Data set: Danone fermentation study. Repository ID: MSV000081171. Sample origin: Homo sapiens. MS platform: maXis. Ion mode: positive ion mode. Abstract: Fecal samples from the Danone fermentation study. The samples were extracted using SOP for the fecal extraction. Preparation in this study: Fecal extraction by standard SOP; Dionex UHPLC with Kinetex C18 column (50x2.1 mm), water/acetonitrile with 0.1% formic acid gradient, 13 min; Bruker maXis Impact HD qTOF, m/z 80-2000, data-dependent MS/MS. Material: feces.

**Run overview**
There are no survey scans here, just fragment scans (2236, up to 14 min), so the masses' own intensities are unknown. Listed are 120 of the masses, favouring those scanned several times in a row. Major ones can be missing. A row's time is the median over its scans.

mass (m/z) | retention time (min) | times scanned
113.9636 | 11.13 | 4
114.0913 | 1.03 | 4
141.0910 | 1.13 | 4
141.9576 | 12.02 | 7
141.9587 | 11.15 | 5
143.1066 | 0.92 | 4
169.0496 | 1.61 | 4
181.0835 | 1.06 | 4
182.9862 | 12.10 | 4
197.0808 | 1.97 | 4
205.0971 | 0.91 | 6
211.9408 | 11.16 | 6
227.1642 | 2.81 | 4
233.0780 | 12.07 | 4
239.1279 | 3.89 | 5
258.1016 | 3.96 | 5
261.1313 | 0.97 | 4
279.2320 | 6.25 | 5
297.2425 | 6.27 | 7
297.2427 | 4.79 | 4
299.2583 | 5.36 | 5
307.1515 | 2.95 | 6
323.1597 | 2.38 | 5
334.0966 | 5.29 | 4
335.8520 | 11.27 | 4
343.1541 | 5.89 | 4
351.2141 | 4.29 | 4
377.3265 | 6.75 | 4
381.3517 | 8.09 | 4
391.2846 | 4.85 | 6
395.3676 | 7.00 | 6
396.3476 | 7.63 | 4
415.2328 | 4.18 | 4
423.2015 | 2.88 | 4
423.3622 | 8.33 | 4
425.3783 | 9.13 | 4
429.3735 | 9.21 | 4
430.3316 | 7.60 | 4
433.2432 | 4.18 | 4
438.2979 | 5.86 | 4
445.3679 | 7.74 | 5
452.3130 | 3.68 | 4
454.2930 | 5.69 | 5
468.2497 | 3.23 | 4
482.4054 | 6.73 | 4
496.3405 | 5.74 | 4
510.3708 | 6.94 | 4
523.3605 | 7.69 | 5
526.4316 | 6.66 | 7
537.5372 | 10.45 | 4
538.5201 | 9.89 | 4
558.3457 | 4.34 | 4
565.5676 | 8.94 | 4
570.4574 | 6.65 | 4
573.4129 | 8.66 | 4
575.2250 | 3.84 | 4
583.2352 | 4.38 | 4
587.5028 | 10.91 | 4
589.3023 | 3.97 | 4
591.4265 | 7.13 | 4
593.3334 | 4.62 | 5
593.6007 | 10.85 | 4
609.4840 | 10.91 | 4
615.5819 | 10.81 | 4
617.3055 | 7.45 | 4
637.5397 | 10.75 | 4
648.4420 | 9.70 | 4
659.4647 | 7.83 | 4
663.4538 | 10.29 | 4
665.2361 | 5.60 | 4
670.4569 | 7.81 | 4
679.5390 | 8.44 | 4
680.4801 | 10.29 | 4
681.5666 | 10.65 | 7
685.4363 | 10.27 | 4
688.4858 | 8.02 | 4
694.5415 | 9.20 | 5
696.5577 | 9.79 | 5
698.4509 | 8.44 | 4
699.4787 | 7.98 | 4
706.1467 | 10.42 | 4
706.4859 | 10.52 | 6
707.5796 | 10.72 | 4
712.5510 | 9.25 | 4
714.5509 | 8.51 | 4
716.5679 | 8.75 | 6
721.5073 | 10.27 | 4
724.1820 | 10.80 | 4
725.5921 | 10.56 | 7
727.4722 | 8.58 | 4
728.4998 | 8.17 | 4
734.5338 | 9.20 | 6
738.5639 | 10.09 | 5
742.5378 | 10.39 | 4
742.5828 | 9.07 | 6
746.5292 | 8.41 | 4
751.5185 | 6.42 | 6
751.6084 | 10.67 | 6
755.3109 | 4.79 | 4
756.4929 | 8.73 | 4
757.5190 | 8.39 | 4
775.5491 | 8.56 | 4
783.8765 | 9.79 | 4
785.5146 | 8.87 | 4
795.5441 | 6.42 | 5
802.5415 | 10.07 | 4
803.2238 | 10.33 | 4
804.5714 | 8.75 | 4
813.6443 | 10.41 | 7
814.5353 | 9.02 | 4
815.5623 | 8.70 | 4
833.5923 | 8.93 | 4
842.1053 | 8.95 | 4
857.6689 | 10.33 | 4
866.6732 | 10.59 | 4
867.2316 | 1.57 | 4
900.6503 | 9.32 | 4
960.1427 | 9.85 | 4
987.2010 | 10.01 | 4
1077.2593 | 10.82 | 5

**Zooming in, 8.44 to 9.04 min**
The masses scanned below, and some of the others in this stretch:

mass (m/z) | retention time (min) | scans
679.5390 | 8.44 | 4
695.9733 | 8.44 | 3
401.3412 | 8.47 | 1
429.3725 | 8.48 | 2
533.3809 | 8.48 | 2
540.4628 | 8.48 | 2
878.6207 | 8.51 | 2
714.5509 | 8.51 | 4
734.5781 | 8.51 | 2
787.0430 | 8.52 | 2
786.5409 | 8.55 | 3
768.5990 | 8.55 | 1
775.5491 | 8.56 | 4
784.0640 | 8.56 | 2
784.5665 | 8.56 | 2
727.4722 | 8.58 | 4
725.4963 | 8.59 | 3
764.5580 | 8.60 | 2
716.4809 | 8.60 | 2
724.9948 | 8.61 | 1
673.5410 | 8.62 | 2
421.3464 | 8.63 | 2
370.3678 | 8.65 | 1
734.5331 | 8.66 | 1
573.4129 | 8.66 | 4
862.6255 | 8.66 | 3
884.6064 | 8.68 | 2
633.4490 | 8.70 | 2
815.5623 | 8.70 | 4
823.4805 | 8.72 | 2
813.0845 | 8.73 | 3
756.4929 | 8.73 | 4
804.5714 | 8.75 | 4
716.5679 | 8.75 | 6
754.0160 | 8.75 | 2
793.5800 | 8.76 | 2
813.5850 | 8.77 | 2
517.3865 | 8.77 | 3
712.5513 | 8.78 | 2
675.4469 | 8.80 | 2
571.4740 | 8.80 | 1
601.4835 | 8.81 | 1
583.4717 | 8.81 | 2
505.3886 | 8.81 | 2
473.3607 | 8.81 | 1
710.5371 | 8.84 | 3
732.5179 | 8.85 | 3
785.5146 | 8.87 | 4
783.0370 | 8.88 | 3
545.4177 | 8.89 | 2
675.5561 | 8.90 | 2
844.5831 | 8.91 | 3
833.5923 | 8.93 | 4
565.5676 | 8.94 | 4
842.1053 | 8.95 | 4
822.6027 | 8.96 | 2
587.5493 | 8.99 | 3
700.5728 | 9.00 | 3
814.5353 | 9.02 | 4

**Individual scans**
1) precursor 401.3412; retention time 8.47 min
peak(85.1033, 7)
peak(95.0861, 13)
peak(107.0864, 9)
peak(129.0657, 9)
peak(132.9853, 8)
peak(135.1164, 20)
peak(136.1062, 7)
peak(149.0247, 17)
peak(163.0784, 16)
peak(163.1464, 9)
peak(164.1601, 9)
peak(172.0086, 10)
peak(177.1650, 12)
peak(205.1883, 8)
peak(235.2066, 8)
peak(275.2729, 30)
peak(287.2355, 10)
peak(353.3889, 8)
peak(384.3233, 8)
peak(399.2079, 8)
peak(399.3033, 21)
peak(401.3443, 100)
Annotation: Small ions: 135.1164 C10H15+, 129.0657 C5H9N2O2+, 107.0864 C8H11+, 95.0861 C7H11+.

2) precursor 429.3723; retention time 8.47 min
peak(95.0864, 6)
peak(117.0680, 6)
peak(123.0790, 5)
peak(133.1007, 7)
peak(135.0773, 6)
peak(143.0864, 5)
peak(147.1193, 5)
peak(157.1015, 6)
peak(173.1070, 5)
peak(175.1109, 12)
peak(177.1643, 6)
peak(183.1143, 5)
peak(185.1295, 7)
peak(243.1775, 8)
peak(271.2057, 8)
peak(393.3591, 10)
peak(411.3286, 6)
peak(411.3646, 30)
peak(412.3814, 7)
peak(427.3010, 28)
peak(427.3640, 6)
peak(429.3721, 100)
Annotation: Tentative composition C29H49O2+.

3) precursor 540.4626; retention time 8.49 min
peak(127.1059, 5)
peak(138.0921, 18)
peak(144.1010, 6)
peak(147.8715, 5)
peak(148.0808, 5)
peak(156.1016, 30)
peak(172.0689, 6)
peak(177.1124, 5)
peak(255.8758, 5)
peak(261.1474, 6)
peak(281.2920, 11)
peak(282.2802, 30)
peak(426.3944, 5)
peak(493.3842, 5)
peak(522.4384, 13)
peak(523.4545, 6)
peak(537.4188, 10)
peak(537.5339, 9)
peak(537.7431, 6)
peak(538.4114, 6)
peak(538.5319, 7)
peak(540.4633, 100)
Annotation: Tentative composition C32H62NO5+.

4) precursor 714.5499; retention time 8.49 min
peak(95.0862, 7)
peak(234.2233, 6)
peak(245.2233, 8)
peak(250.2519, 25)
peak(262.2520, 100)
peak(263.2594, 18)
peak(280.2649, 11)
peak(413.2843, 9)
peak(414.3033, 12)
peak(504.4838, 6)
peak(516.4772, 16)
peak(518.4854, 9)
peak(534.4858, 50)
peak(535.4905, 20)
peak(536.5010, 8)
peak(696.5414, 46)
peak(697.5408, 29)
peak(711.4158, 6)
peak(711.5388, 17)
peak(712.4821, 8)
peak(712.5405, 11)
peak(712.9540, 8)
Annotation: Tentatively the lipid HexCer 34:2;O3 (C40H75NO9, [M+H]+).
Annotated peaks: 95.0862 C7H11+; 250.2519 C17H32N+; 262.2520 C18H32N+; 280.2649 C18H34NO+; 516.4772 C34H62NO2+; 534.4858 C34H64NO3+; 536.5010 C34H66NO3+; 696.5414 C40H74NO8+ loss of H2O

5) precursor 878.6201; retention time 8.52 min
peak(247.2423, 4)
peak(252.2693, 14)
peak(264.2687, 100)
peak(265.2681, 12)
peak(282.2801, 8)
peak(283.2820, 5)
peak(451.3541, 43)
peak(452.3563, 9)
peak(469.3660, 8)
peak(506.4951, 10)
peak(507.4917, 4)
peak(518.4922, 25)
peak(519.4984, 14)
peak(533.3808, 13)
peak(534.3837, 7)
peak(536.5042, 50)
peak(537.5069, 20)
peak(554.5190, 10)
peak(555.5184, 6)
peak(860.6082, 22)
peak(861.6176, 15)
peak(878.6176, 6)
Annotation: Tentatively the lipid Hex2Cer 34:1;O3 (C46H87NO14, [M+H]+).
Annotated peaks: 252.2693 C17H34N+; 264.2687 C18H34N+; 282.2801 C18H36NO+; 469.3660 C31H49O3+; 506.4951 C33H64NO2+; 518.4922 C34H64NO2+; 536.5042 C34H66NO3+; 860.6082 C46H86NO13+ loss of H2O; 861.6176 C46H87NO13+•; 878.6176 C46H88NO14+ precursor

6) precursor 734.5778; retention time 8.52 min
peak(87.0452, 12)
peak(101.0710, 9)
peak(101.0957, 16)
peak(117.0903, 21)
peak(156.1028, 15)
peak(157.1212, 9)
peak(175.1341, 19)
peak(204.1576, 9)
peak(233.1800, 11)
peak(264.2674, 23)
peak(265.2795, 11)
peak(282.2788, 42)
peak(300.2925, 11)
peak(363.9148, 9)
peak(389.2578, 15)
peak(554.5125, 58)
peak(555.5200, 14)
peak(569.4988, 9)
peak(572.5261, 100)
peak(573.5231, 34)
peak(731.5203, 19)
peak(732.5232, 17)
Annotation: Likely formula C40H79NO10 ([M+H]+, ion C40H80NO10+).
Annotated peaks: 101.0957 C6H13O+; 117.0903 C6H13O2+; 156.1028 C8H14NO2+; 264.2674 C18H34N+; 282.2788 C18H36NO+; 389.2578 C23H35NO4+•; 554.5125 C34H68NO4+; 572.5261 C34H70NO5+; 573.5231 C38H69O3+

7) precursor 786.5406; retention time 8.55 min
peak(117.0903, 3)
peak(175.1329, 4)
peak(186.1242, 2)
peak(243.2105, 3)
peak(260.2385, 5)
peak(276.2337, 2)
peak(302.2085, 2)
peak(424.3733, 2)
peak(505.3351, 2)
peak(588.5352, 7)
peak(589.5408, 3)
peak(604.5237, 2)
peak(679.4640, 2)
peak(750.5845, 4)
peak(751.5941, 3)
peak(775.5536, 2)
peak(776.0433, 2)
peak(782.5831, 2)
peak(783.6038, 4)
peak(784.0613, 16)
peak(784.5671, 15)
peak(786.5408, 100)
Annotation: Tentative composition C46H77NO7P+. This scan alone may not settle the call.

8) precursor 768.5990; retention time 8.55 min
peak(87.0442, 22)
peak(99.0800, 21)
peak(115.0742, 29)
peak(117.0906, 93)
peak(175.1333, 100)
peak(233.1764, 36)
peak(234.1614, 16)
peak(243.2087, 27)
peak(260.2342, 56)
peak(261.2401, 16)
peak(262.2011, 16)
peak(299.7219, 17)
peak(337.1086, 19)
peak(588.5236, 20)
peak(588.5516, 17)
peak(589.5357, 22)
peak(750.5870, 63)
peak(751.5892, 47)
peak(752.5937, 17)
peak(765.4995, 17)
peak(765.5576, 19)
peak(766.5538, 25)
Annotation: Tentatively the lipid HexCer 38:3;O3 (C44H81NO9, [M+H]+). This scan alone may not settle the call.
Annotated peaks: 87.0442 C4H7O2+; 99.0800 C6H11O+; 117.0906 C6H13O2+; 175.1333 C9H19O3+; 233.1764 C15H23NO+•; 234.1614 C15H22O2+•; 262.2011 C13H28NO4+; 588.5236 C42H68O+•; 588.5516 C42H70N+; 589.5357 C42H69O+; 750.5870 C44H80NO8+ loss of H2O

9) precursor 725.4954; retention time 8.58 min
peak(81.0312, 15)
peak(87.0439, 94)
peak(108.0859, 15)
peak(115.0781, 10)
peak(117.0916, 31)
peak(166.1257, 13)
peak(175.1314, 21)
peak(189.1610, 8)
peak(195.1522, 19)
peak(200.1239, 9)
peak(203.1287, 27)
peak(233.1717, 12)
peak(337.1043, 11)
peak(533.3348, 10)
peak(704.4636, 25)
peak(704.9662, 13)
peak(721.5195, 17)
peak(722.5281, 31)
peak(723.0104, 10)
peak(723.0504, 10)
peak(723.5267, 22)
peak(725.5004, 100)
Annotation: Small ions: 117.0916 C6H13O2+, 87.0439 C4H7O2+.

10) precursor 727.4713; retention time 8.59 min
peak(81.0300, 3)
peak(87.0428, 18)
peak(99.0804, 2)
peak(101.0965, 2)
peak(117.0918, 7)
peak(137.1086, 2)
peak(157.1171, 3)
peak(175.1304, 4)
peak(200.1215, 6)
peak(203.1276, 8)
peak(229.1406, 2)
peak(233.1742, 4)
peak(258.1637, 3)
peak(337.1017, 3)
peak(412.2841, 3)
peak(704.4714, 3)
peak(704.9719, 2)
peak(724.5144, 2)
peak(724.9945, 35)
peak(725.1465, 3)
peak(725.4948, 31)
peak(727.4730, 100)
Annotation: Small ions: 117.0918 C6H13O2+, 101.0965 C6H13O+.

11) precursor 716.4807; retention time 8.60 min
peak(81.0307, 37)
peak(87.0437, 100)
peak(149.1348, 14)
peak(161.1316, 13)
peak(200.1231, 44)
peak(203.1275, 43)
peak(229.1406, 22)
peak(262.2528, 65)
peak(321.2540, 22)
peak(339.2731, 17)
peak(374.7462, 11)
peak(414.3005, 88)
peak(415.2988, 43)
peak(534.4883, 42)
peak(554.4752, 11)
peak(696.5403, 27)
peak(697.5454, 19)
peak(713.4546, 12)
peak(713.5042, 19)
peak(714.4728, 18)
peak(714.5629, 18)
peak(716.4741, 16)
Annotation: Small ions: 87.0437 C4H7O2+.

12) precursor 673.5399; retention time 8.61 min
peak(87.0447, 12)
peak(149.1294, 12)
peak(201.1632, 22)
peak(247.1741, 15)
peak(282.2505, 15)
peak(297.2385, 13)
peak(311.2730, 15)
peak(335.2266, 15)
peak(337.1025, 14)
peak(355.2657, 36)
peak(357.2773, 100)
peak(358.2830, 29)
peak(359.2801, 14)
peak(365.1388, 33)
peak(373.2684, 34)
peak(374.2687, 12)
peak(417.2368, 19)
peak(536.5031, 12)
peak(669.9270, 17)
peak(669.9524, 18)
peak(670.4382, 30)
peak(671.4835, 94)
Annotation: Tentative composition C42H73O6+.

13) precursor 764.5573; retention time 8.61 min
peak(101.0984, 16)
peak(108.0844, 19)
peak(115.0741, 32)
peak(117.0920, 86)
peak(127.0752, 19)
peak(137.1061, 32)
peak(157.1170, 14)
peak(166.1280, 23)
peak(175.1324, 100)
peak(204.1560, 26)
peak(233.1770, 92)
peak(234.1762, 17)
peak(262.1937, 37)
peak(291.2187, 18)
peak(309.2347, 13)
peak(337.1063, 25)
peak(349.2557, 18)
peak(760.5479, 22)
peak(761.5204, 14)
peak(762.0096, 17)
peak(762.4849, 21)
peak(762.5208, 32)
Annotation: Tentative composition C44H79NO7P+. This scan alone may not settle the call.

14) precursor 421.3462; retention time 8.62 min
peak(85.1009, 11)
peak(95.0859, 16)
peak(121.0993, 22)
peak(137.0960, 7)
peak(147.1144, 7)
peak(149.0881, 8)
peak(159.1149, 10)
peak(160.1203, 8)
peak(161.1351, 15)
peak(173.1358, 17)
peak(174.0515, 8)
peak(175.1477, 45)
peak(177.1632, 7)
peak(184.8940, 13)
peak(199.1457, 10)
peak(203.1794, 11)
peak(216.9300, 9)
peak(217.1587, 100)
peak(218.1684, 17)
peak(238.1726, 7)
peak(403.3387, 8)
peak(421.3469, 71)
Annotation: Tentative composition C30H45O+. Likely class: Prenol lipids.
Annotated peaks: 85.1009 C6H13+; 95.0859 C7H11+; 137.0960 C9H13O+; 175.1477 C13H19+; 177.1632 C13H21+; 203.1794 C15H23+; 217.1587 C15H21O+; 421.3469 C30H45O+ precursor
Possible structures (probability): Betulinic Acid, C=C(C)C1CCC2(C(=O)O)CCC3(C)C(CCC4C5(C)CCC(O)C(C)(C)C5CCC43C)C12 as [M+H-2H2O]+ 6%; CC#CCCCC(C)=CCCC(C)=CCCC(C)=CCCC(C)=CCCc1ccoc1 as [M+H]+ 4%; not listed 90%

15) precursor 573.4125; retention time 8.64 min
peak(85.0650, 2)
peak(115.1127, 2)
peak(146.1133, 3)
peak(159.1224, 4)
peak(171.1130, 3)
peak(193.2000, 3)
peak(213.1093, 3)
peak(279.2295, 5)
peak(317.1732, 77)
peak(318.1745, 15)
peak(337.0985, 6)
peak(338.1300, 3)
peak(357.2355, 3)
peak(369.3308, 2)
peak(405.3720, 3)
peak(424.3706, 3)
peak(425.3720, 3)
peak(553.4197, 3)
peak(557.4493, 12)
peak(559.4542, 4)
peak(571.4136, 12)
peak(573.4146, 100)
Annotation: Tentative composition C35H57O6+. This scan alone may not settle the call.
Annotated peaks: 317.1732 C19H25O4+; 405.3720 C27H49O2+; 573.4146 C35H57O6+ precursor

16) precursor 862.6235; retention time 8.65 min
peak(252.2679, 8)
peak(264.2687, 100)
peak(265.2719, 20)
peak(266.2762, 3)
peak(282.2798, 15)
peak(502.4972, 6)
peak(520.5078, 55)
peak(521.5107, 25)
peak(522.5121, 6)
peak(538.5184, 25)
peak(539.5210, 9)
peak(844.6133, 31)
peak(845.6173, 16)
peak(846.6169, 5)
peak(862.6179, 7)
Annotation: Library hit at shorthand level: Hex2Cer 18:1;O2/16:0 | C46H87NO13 | [M+H]+. Double-bond positions are not determined. Belongs to dihexosylceramide.
Annotated peaks: 252.2679 C17H34N+; 264.2687 C18H34N+; 282.2798 C18H36NO+; 502.4972 C34H64NO+; 520.5078 C34H66NO2+; 538.5184 C34H68NO3+; 844.6133 C46H86NO12+ loss of H2O; 862.6179 C46H88NO13+ precursor

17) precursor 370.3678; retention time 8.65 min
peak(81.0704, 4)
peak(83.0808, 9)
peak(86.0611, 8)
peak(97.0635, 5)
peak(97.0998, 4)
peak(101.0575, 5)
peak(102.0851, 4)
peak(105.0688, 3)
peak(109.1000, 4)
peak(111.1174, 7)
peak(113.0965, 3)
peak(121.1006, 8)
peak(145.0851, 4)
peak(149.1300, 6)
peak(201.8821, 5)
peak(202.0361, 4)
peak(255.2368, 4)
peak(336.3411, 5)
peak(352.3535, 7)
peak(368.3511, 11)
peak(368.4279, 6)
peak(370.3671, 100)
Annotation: Composition C23H48NO2+; not identified further.

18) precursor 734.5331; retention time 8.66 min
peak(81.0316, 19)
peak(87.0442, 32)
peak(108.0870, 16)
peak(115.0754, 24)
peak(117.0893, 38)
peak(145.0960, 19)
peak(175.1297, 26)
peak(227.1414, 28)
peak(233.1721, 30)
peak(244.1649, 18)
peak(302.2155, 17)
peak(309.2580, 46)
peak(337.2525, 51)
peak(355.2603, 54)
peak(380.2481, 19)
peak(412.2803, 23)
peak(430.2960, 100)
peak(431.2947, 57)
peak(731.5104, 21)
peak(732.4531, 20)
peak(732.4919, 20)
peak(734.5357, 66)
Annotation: Likely formula C41H71N3O8 ([M+H]+, ion C41H72N3O8+). Likely class: Steroids and steroid derivatives.
Annotated peaks: 81.0316 C3H3N3+•; 87.0442 C4H7O2+; 115.0754 C6H11O2+; 227.1414 C14H17N3+•; 244.1649 C11H22N3O3+; 309.2580 C23H33+; 337.2525 C24H33O+; 355.2603 C19H35N2O4+; 380.2481 C29H32+•; 412.2803 C21H38N3O5+; 430.2960 C26H40NO4+; 734.5357 C41H72N3O8+ precursor
Possible structures for C41H71N3O8 [M+H]+ (probability): CCCCCCCCOC(=O)CCC(C)C1CCC2C3C(OC(=O)CCN)CC4CC(OC(=O)CCN)CCC4(C)C3CC(OC(=O)CCN)C12C 48%; CCCCCCCOC(=O)CCC(C)C1CCC2C3C(OC(=O)CCCN)CC4CC(OC(=O)CCN)CCC4(C)C3CC(OC(=O)CCN)C12C 4%; not listed 48%

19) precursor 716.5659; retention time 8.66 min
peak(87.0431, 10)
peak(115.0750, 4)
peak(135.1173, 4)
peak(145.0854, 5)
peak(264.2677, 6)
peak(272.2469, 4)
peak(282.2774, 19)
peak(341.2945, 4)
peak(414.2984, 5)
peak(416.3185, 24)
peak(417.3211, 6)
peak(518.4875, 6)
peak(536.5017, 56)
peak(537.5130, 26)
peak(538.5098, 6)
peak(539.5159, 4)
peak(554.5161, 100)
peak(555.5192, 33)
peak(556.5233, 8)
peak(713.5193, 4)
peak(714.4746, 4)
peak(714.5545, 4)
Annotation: [M+H-H2O]+ of HexCer 34:0;O4, C40H79NO10.
Annotated peaks: 115.0750 C6H11O2+; 135.1173 C10H15+; 145.0854 C7H13O3+; 264.2677 C18H34N+; 536.5017 C34H66NO3+; 554.5161 C34H68NO4+

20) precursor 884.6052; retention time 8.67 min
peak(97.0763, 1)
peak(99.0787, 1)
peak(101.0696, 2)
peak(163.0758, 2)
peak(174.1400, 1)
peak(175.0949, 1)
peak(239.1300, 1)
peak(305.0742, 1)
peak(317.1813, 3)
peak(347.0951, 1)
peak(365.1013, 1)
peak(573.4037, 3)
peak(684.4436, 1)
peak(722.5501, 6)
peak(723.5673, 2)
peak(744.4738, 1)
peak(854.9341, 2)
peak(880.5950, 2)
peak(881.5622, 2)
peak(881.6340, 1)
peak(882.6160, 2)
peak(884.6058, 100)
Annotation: Appears at about the same time as scan 16, and the two masses fit one molecule, C46H87NO13, as [M+H]+ there and [M+Na]+ here. So this ion is probably C46H87NNaO13+.

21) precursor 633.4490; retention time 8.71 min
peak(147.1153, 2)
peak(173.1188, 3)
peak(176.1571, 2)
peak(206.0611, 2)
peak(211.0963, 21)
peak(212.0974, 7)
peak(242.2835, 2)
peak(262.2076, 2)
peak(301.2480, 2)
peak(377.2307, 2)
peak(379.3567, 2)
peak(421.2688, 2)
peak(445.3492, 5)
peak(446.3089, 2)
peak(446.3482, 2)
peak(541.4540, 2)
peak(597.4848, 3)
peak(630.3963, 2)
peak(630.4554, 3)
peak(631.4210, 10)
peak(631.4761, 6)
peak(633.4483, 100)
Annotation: Tentative composition C39H62NaO5+. Another ion of the same compound would help confirm this.

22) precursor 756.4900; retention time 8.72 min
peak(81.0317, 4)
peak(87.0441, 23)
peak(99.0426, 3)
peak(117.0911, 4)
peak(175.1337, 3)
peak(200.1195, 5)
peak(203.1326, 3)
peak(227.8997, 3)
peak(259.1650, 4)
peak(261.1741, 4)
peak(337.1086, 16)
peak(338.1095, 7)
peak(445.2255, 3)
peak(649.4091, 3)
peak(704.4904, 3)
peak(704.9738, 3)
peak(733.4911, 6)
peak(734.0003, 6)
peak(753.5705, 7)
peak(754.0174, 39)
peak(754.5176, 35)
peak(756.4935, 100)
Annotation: Tentative composition C40H70NO12+. This scan alone may not settle the call.

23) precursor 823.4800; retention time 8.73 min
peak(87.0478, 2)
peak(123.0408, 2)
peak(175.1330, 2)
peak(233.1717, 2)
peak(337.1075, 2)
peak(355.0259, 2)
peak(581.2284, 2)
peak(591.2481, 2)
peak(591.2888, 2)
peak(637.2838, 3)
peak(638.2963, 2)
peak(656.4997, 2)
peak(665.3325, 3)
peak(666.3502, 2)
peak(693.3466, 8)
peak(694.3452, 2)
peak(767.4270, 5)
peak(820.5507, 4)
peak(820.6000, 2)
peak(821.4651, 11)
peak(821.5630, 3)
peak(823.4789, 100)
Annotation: Tentative composition C42H72NaO14+. This scan alone may not settle the call.

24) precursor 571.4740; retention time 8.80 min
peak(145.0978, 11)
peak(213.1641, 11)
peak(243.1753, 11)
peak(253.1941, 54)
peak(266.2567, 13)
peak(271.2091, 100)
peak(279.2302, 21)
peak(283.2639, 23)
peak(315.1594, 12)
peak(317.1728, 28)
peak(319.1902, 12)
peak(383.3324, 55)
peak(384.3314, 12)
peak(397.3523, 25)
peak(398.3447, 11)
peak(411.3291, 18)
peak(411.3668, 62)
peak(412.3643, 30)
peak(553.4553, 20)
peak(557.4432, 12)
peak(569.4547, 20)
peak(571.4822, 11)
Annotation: Tentative composition C37H63O4+. This scan alone may not settle the call.

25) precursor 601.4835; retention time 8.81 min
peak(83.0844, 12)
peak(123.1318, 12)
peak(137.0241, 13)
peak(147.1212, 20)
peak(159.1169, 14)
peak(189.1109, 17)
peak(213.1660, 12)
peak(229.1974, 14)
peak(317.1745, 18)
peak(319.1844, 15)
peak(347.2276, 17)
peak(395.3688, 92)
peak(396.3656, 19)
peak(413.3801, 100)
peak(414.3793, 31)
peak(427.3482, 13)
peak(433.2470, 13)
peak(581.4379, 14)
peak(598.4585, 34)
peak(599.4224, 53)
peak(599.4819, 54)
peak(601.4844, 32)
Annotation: Tentative composition C38H65O5+.

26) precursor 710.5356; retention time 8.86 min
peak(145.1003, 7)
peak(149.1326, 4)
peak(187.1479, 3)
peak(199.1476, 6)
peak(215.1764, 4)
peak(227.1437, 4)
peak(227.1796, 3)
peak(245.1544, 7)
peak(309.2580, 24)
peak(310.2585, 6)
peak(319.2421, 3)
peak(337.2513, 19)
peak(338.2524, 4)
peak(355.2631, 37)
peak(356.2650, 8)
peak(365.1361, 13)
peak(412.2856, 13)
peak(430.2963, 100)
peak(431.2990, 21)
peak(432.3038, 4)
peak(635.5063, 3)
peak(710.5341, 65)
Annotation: Likely formula C44H71NO6 ([M+H]+, ion C44H72NO6+). Likely class: Steroids and steroid derivatives.
Annotated peaks: 145.1003 C11H13+; 199.1476 C15H19+; 245.1544 C16H21O2+; 309.2580 C23H33+; 337.2513 C24H33O+; 355.2631 C24H35O2+; 412.2856 C26H38NO3+; 430.2963 C26H40NO4+; 710.5341 C44H72NO6+ precursor
Possible structures for C44H71NO6 [M+H]+ (probability): CCCCCC=CCC=CCCCCCCCC(=O)OC1CCC2(C)C(CCC3C2CC(=O)C2(C)C(C(C)CCC(=O)NCC(=O)O)CCC32)C1 (in silico) 17%; not listed 83%

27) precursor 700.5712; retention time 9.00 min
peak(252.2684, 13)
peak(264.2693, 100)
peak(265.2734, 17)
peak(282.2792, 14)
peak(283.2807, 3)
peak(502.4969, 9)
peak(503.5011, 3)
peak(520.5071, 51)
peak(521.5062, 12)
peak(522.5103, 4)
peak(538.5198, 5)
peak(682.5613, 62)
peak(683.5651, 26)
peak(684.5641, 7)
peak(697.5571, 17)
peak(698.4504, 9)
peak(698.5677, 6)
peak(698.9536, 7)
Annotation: HexCer 18:1;O2/16:0, C40H77NO8, [M+H]+; hexosylceramide by its class-specific fragments. Double-bond positions are not determined.
Annotated peaks: 252.2684 C17H34N+; 264.2693 C18H34N+; 282.2792 C18H36NO+; 502.4969 C34H64NO+; 520.5071 C34H66NO2+; 521.5062 C38H65+; 538.5198 C34H68NO3+; 682.5613 C40H76NO7+ loss of H2O

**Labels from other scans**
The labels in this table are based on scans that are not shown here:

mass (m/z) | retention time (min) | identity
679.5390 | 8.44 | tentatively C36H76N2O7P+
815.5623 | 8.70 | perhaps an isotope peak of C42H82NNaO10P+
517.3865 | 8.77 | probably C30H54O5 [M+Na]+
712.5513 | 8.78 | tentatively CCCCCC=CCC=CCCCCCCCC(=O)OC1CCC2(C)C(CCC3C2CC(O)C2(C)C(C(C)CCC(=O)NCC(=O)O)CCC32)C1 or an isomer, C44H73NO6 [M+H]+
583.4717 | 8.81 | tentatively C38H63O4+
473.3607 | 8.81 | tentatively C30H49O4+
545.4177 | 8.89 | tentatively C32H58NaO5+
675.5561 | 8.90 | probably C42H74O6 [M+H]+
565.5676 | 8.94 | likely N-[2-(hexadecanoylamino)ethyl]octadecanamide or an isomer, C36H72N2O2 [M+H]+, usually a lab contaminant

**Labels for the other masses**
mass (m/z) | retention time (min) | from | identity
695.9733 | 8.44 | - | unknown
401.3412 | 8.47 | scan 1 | unknown
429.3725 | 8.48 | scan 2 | tentatively C29H49O2+
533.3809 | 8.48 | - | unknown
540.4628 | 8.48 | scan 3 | tentatively C32H62NO5+
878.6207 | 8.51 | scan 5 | tentatively Hex2Cer 34:1;O3, C46H87NO14 [M+H]+
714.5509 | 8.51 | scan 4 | tentatively HexCer 34:2;O3, C40H75NO9 [M+H]+
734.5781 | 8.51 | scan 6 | probably C40H79NO10 [M+H]+
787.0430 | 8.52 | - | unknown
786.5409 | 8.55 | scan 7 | tentatively C46H77NO7P+
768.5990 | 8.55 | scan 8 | tentatively HexCer 38:3;O3, C44H81NO9 [M+H]+
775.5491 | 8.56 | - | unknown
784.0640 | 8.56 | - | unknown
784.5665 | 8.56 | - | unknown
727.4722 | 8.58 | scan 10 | unknown
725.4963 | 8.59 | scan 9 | unknown
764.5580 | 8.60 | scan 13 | tentatively C44H79NO7P+
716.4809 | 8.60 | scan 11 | unknown
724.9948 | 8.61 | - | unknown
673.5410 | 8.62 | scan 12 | tentatively C42H73O6+
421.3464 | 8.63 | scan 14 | tentatively C30H45O+
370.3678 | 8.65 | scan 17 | probably C23H48NO2+
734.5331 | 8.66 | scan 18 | probably C41H71N3O8 [M+H]+
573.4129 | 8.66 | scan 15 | tentatively C35H57O6+
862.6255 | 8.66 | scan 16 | putatively Hex2Cer 18:1;O2/16:0, C46H87NO13 [M+H]+
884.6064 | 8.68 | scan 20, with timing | probably [M+Na]+ of the molecule that gives 862.6255 (putatively Hex2Cer 18:1;O2/16:0)
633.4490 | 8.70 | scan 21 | tentatively C39H62NaO5+
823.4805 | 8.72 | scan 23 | tentatively C42H72NaO14+
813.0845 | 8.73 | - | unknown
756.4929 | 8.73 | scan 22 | tentatively C40H70NO12+
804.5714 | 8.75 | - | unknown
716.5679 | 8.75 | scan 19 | HexCer 34:0;O4, C40H79NO10 [M+H-H2O]+
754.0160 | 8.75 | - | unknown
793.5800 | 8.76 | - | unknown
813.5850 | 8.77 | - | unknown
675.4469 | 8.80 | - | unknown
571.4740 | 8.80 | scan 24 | tentatively C37H63O4+
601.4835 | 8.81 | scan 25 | tentatively C38H65O5+
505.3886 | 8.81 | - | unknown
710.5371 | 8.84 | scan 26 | probably C44H71NO6 [M+H]+
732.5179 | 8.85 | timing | probably [M+Na]+ of the molecule that gives 710.5371 (C44H71NO6)
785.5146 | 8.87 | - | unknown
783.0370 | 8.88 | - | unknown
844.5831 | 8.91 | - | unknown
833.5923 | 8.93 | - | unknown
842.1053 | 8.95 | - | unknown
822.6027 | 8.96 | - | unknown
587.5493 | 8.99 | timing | probably [M+Na]+ of the molecule that gives 565.5676 (likely N-[2-(hexadecanoylamino)ethyl]octadecanamide or an isomer), usually a lab contaminant
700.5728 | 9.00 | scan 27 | HexCer 18:1;O2/16:0, C40H77NO8 [M+H]+
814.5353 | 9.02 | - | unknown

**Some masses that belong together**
- At 8.66 min, 2 masses probably come from one molecule, putatively Hex2Cer 18:1;O2/16:0 (C46H87NO13): 862.6255 [M+H]+ and 884.6064 [M+Na]+.
- At 8.84 min, 2 masses probably come from one molecule, C44H71NO6: 710.5371 [M+H]+ and 732.5179 [M+Na]+.
- At 8.94 min, 2 masses probably come from one molecule, likely N-[2-(hexadecanoylamino)ethyl]octadecanamide or an isomer (C36H72N2O2), usually a lab contaminant: 565.5676 [M+H]+ and 587.5493 [M+Na]+.